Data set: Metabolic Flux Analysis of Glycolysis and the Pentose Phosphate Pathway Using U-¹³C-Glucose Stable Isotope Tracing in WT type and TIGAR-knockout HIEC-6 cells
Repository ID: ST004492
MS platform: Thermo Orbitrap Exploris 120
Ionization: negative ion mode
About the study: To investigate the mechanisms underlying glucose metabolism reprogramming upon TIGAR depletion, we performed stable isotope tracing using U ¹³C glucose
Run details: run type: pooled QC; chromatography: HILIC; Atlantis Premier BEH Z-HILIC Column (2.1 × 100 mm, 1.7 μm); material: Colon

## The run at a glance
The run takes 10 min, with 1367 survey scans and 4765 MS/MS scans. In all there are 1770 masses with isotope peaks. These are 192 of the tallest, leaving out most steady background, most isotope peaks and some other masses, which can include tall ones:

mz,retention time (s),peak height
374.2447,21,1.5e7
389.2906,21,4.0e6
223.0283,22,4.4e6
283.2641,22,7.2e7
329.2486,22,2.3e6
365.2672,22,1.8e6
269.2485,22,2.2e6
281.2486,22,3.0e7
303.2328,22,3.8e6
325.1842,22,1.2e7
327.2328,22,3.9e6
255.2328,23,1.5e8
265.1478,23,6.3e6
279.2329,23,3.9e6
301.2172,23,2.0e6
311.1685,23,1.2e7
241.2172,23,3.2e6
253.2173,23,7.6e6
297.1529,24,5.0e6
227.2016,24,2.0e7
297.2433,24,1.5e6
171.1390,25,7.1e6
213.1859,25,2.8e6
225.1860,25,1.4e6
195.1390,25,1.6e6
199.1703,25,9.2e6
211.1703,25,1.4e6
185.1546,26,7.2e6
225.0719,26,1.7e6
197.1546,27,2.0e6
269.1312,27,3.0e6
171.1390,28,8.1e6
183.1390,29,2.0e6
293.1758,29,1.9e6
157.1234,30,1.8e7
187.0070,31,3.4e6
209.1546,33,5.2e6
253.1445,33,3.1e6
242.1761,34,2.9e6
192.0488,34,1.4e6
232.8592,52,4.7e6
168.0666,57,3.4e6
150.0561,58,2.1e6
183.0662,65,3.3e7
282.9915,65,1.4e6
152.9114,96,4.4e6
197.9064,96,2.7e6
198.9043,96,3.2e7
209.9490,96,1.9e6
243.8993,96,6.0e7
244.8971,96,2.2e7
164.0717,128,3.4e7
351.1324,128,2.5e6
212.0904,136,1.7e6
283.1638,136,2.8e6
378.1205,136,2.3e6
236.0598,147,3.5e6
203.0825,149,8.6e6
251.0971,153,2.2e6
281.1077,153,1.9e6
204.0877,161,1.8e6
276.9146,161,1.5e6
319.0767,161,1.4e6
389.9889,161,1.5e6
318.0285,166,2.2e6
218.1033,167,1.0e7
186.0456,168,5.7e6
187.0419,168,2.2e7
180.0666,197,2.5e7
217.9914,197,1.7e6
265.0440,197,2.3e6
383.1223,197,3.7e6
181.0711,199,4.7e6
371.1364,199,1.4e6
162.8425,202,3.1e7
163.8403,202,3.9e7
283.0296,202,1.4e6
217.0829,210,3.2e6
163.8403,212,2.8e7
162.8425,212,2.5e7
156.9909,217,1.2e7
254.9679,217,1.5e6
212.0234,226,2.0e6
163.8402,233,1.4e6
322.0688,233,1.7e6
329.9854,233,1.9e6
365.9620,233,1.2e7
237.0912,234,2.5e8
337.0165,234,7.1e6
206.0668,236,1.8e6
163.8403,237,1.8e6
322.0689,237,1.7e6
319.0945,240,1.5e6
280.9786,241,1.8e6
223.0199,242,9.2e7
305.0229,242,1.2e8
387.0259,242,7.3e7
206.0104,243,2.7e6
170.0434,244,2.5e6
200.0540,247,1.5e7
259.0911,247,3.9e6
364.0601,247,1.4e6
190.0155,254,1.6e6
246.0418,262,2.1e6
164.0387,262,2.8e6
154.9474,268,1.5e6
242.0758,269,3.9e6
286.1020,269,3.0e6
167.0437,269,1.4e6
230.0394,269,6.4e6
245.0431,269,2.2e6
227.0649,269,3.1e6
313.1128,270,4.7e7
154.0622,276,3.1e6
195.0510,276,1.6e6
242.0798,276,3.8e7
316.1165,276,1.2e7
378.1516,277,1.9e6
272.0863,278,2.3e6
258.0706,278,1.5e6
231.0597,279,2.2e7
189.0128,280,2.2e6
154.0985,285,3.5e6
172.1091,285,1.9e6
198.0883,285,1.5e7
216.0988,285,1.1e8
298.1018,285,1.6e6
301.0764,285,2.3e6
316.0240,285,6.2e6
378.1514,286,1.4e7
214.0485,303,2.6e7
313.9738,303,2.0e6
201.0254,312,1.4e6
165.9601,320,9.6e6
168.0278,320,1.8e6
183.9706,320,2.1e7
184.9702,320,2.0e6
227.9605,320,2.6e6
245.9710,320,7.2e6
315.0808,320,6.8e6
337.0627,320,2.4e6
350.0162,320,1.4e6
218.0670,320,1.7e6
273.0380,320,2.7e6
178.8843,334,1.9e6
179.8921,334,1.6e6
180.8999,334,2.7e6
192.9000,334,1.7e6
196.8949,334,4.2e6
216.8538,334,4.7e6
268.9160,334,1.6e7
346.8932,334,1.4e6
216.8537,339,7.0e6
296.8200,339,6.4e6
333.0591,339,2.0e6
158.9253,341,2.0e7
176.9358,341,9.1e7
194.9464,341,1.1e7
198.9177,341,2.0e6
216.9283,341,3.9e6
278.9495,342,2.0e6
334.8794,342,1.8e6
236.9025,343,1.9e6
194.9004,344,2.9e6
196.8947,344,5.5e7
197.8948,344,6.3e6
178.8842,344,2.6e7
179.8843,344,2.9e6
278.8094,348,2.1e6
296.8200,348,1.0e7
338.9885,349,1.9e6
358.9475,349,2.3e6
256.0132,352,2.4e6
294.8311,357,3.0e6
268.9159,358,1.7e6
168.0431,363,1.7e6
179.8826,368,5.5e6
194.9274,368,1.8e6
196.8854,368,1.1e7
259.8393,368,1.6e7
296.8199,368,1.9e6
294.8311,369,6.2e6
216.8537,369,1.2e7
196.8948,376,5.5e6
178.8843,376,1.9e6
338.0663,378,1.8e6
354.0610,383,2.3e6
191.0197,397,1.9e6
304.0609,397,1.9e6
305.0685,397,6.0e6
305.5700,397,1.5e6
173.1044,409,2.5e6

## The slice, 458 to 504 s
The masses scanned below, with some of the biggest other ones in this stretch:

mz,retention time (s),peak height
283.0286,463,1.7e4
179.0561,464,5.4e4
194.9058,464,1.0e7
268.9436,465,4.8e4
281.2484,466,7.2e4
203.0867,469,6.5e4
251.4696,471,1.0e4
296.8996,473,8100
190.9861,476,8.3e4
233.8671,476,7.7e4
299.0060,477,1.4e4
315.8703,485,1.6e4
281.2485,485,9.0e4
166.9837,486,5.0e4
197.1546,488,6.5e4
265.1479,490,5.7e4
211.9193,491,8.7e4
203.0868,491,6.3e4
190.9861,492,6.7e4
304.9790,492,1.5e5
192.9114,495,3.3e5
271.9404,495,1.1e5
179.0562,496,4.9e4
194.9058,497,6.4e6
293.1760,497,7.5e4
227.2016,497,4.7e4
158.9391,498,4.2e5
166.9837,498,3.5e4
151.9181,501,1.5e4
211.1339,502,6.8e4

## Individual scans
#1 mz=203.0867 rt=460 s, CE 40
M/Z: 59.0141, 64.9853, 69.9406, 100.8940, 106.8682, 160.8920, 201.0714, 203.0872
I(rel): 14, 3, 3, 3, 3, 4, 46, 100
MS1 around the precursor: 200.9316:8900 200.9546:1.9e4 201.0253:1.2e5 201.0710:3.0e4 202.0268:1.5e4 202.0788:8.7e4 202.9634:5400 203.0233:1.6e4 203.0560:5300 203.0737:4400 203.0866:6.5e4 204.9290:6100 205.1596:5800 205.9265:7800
Ion formula probably C16H11-. This scan alone may not settle the call.

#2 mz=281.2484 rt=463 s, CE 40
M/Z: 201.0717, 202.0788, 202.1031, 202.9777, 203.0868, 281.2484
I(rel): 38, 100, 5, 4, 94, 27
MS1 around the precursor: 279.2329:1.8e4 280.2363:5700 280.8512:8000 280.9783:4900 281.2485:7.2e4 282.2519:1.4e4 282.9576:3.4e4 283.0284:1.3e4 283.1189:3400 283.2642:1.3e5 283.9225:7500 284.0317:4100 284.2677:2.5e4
Ion formula C18H33O2-; adduct and structure open. Much of the strong signal is not assigned to this ion.

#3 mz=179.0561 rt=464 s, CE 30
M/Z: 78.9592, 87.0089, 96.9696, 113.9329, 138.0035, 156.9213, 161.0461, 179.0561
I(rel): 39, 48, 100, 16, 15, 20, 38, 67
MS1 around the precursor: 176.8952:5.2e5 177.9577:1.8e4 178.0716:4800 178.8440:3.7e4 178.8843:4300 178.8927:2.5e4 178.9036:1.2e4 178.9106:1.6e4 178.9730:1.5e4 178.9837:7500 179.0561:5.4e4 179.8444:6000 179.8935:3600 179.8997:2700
Ion formula probably C6H11O6-. This scan alone may not settle the call. The spectrum may be mixed.

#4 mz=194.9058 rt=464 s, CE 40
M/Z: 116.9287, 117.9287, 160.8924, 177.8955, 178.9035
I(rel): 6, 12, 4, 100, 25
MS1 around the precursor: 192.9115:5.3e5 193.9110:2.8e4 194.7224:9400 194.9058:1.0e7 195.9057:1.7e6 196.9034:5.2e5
Likely inorganic or metal-containing ion. Confidence 0.80.

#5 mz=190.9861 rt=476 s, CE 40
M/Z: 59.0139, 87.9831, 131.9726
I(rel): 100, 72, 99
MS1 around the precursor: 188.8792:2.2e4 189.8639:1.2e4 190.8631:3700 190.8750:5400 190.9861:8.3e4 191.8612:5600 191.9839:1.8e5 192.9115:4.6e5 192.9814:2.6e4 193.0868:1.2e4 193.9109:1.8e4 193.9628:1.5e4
Likely inorganic or metal-containing ion. Confidence 0.80.

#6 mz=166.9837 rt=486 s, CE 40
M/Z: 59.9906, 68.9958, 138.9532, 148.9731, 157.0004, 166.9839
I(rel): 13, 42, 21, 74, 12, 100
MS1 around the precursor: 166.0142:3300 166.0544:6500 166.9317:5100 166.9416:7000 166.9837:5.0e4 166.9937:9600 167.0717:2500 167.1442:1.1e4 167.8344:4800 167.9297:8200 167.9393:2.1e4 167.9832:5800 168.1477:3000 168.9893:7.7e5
Neutral losses: H2O to 148.9731, C2H4 to 138.9532. No confident formula. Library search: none.

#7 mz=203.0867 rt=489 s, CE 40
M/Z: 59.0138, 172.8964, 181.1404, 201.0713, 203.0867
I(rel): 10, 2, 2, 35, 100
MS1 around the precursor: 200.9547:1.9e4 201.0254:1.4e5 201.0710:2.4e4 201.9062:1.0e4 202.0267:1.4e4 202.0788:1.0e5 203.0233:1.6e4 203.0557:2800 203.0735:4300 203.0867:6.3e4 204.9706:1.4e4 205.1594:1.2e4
Ion C16H11-, likely [M-H]- of C16H12; structure open.

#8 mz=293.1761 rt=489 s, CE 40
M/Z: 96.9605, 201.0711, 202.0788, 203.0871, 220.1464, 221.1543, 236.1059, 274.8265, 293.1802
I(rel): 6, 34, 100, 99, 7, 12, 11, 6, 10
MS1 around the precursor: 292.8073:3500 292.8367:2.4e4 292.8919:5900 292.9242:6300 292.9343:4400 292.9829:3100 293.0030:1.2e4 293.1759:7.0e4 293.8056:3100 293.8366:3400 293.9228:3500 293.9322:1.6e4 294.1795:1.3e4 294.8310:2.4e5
Ion formula probably C17H25O4-. Much of the strong signal is not assigned to this ion.

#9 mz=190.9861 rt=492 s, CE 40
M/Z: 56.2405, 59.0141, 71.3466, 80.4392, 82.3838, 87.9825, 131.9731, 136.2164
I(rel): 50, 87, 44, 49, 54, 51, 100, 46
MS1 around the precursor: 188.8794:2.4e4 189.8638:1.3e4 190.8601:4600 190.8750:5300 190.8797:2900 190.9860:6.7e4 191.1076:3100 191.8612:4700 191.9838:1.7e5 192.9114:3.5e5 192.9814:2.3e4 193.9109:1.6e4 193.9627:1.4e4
Likely inorganic or metal-containing ion. Confidence 0.80.

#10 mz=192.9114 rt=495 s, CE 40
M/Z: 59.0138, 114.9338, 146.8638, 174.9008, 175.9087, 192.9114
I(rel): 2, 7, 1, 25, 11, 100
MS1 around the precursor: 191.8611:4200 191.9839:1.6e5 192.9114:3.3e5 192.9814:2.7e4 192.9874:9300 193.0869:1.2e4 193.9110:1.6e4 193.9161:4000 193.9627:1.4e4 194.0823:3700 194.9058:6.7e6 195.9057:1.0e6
Likely inorganic or metal-containing ion. Confidence 0.80.

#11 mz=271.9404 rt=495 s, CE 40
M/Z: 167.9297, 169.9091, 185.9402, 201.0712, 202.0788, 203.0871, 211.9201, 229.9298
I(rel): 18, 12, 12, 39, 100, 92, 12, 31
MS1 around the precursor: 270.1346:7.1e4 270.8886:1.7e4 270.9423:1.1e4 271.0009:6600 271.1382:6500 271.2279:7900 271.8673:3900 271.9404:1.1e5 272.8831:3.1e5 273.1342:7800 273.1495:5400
Neutral losses: C2H2O to 229.9298, C2H4O2 to 211.9201, C3H2O3 to 185.9402. No confident formula. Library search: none.

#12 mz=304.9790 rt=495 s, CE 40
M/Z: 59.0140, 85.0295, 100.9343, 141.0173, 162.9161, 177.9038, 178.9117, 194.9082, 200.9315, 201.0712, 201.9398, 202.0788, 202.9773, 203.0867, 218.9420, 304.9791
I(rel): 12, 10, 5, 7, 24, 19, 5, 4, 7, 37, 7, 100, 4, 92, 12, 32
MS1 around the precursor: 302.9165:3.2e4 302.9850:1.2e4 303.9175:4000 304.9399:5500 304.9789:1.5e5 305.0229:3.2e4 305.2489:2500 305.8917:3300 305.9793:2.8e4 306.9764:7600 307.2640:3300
No confident formula. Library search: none.

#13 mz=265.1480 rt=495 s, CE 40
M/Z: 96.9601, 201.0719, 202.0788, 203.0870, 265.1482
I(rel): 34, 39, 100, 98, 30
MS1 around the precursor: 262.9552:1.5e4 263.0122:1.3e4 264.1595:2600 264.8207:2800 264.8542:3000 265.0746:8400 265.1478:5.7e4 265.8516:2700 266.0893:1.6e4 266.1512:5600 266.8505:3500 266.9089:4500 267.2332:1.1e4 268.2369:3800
Ion formula C12H25O4S-; adduct and structure open. Much of the strong signal is not assigned to this ion.

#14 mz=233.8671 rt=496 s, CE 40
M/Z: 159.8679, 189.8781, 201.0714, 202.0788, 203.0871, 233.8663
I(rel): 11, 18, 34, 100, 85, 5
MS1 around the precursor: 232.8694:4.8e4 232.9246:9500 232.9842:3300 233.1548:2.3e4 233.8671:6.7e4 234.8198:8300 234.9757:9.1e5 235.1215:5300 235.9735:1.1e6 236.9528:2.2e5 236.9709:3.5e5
Neutral losses: CO2 to 189.8781, C2H2O3 to 159.8679. No confident formula. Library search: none.

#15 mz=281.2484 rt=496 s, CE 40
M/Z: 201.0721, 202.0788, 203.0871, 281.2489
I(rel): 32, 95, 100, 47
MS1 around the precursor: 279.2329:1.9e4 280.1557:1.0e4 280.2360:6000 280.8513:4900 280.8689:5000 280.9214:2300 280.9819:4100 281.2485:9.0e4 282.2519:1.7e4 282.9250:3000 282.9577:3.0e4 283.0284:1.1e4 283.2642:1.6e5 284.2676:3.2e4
Ion formula C18H33O2-; adduct and structure open. Much of the strong signal is not assigned to this ion.

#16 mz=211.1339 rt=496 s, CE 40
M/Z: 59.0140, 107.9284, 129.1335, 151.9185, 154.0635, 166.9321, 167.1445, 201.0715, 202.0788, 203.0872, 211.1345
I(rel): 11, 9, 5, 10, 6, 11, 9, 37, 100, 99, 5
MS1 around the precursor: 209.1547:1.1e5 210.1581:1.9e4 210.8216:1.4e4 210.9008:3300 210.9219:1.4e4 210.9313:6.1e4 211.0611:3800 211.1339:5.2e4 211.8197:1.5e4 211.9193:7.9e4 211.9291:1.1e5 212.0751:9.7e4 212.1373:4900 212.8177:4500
Ion C12H19O3-, likely [M-H]- of C12H20O3; structure open. Much of the strong signal is not assigned to this ion. The spectrum may be mixed.

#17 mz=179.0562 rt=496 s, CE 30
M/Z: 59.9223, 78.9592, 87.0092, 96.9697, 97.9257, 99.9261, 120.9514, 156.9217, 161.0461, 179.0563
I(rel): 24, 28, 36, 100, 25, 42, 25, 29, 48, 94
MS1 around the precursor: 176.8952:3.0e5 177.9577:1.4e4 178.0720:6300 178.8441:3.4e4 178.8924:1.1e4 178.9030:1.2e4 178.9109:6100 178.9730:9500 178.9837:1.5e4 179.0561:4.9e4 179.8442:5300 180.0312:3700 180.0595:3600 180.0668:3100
Ion formula C6H11O6-; adduct and structure open. The spectrum may be mixed.

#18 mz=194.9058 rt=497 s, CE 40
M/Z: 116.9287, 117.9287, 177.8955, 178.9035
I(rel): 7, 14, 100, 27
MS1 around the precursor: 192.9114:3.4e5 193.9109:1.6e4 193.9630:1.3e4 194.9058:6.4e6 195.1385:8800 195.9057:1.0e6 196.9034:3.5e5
Likely inorganic or metal-containing ion. Confidence 0.80.

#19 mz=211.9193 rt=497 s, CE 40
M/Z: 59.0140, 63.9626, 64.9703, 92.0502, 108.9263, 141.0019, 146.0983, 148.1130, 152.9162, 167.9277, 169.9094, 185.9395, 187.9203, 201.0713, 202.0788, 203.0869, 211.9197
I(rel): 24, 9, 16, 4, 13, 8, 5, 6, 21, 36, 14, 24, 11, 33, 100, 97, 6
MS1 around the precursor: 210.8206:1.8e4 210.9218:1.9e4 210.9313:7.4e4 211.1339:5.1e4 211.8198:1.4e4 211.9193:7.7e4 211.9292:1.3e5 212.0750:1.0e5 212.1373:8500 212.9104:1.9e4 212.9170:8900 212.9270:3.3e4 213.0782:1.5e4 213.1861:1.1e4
Likely inorganic or metal-containing ion. Confidence 0.80. The spectrum may be mixed.

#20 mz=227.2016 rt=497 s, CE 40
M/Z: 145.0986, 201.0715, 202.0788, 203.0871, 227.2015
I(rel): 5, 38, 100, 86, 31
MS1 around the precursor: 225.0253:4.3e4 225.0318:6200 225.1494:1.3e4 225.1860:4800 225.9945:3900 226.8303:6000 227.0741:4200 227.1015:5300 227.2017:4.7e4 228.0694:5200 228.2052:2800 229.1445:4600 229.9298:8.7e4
Ion formula C14H27O2-; adduct and structure open. Much of the strong signal is not assigned to this ion.

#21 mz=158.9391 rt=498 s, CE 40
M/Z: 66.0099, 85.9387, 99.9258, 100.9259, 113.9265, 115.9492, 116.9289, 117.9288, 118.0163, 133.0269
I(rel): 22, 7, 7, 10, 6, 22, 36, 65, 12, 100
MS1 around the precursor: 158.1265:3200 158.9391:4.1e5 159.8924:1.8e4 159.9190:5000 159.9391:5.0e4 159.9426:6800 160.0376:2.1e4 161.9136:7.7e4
Likely inorganic or metal-containing ion. Confidence 0.80.

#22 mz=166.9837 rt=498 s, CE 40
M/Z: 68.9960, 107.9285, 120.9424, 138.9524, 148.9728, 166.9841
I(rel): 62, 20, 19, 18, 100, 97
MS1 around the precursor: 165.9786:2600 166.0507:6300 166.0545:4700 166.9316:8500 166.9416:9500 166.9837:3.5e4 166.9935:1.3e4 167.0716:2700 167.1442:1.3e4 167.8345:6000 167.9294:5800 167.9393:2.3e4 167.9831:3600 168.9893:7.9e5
Likely inorganic or metal-containing ion. Confidence 0.65. The spectrum may be mixed.

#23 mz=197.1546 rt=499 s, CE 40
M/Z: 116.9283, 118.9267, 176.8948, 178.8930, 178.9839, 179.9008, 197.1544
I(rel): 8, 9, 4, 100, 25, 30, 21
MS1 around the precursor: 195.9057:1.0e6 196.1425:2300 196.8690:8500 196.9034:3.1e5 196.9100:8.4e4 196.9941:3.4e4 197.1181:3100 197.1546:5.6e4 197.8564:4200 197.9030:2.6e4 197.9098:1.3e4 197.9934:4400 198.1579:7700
Ion formula probably C12H21O2-. The spectrum may be mixed.

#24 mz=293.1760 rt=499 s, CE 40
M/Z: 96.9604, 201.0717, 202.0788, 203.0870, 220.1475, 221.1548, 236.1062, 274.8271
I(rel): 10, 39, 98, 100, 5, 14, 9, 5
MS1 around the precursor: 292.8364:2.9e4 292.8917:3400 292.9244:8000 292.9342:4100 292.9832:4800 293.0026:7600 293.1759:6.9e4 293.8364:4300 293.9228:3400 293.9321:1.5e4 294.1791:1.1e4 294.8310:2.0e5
Ion formula probably C17H25O4-. Much of the strong signal is not assigned to this ion.

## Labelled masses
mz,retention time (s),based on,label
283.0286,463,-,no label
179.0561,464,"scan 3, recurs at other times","tentatively C6H11O6- (the spectrum may be mixed) (perhaps background, or a peak's tail)"
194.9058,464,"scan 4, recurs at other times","probably an inorganic or metal-containing ion (perhaps background, or a peak's tail)"
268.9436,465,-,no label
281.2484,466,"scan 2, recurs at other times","probably C18H33O2- (the spectrum may be mixed) (perhaps background, or a peak's tail)"
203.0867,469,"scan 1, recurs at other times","tentatively C16H11- (perhaps background, or a peak's tail)"
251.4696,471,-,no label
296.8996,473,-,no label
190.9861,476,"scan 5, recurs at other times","probably an inorganic or metal-containing ion (perhaps background, or a peak's tail)"
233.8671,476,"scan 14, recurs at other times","no label (perhaps background, or a peak's tail)"
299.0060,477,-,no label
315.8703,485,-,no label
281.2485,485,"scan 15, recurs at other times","probably C18H33O2- (the spectrum may be mixed) (perhaps background, or a peak's tail)"
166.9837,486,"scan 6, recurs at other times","no label (perhaps background, or a peak's tail)"
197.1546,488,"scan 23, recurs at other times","tentatively C12H21O2- (the spectrum may be mixed) (perhaps background, or a peak's tail)"
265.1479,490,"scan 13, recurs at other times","probably C12H25O4S- (the spectrum may be mixed) (perhaps background, or a peak's tail)"
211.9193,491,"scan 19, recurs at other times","probably an inorganic or metal-containing ion (perhaps background, or a peak's tail)"
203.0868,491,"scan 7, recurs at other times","probably C16H12 [M-H]- (perhaps background, or a peak's tail)"
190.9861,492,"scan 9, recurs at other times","probably an inorganic or metal-containing ion (perhaps background, or a peak's tail)"
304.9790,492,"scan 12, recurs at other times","no label (perhaps background, or a peak's tail)"
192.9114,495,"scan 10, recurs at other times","probably an inorganic or metal-containing ion (perhaps background, or a peak's tail)"
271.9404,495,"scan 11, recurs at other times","no label (perhaps background, or a peak's tail)"
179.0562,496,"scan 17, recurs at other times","probably C6H11O6- (the spectrum may be mixed) (perhaps background, or a peak's tail)"
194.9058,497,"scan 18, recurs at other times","probably an inorganic or metal-containing ion (perhaps background, or a peak's tail)"
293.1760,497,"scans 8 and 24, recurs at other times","tentatively C17H25O4- (the spectrum may be mixed) (perhaps background, or a peak's tail)"
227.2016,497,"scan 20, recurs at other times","probably C14H27O2- (the spectrum may be mixed) (perhaps background, or a peak's tail)"
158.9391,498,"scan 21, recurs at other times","probably an inorganic or metal-containing ion (perhaps background, or a peak's tail)"
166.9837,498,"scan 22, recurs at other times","probably an inorganic or metal-containing ion (perhaps background, or a peak's tail)"
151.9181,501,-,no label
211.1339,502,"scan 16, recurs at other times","probably C12H20O3 [M-H]- (the spectrum may be mixed) (perhaps background, or a peak's tail)"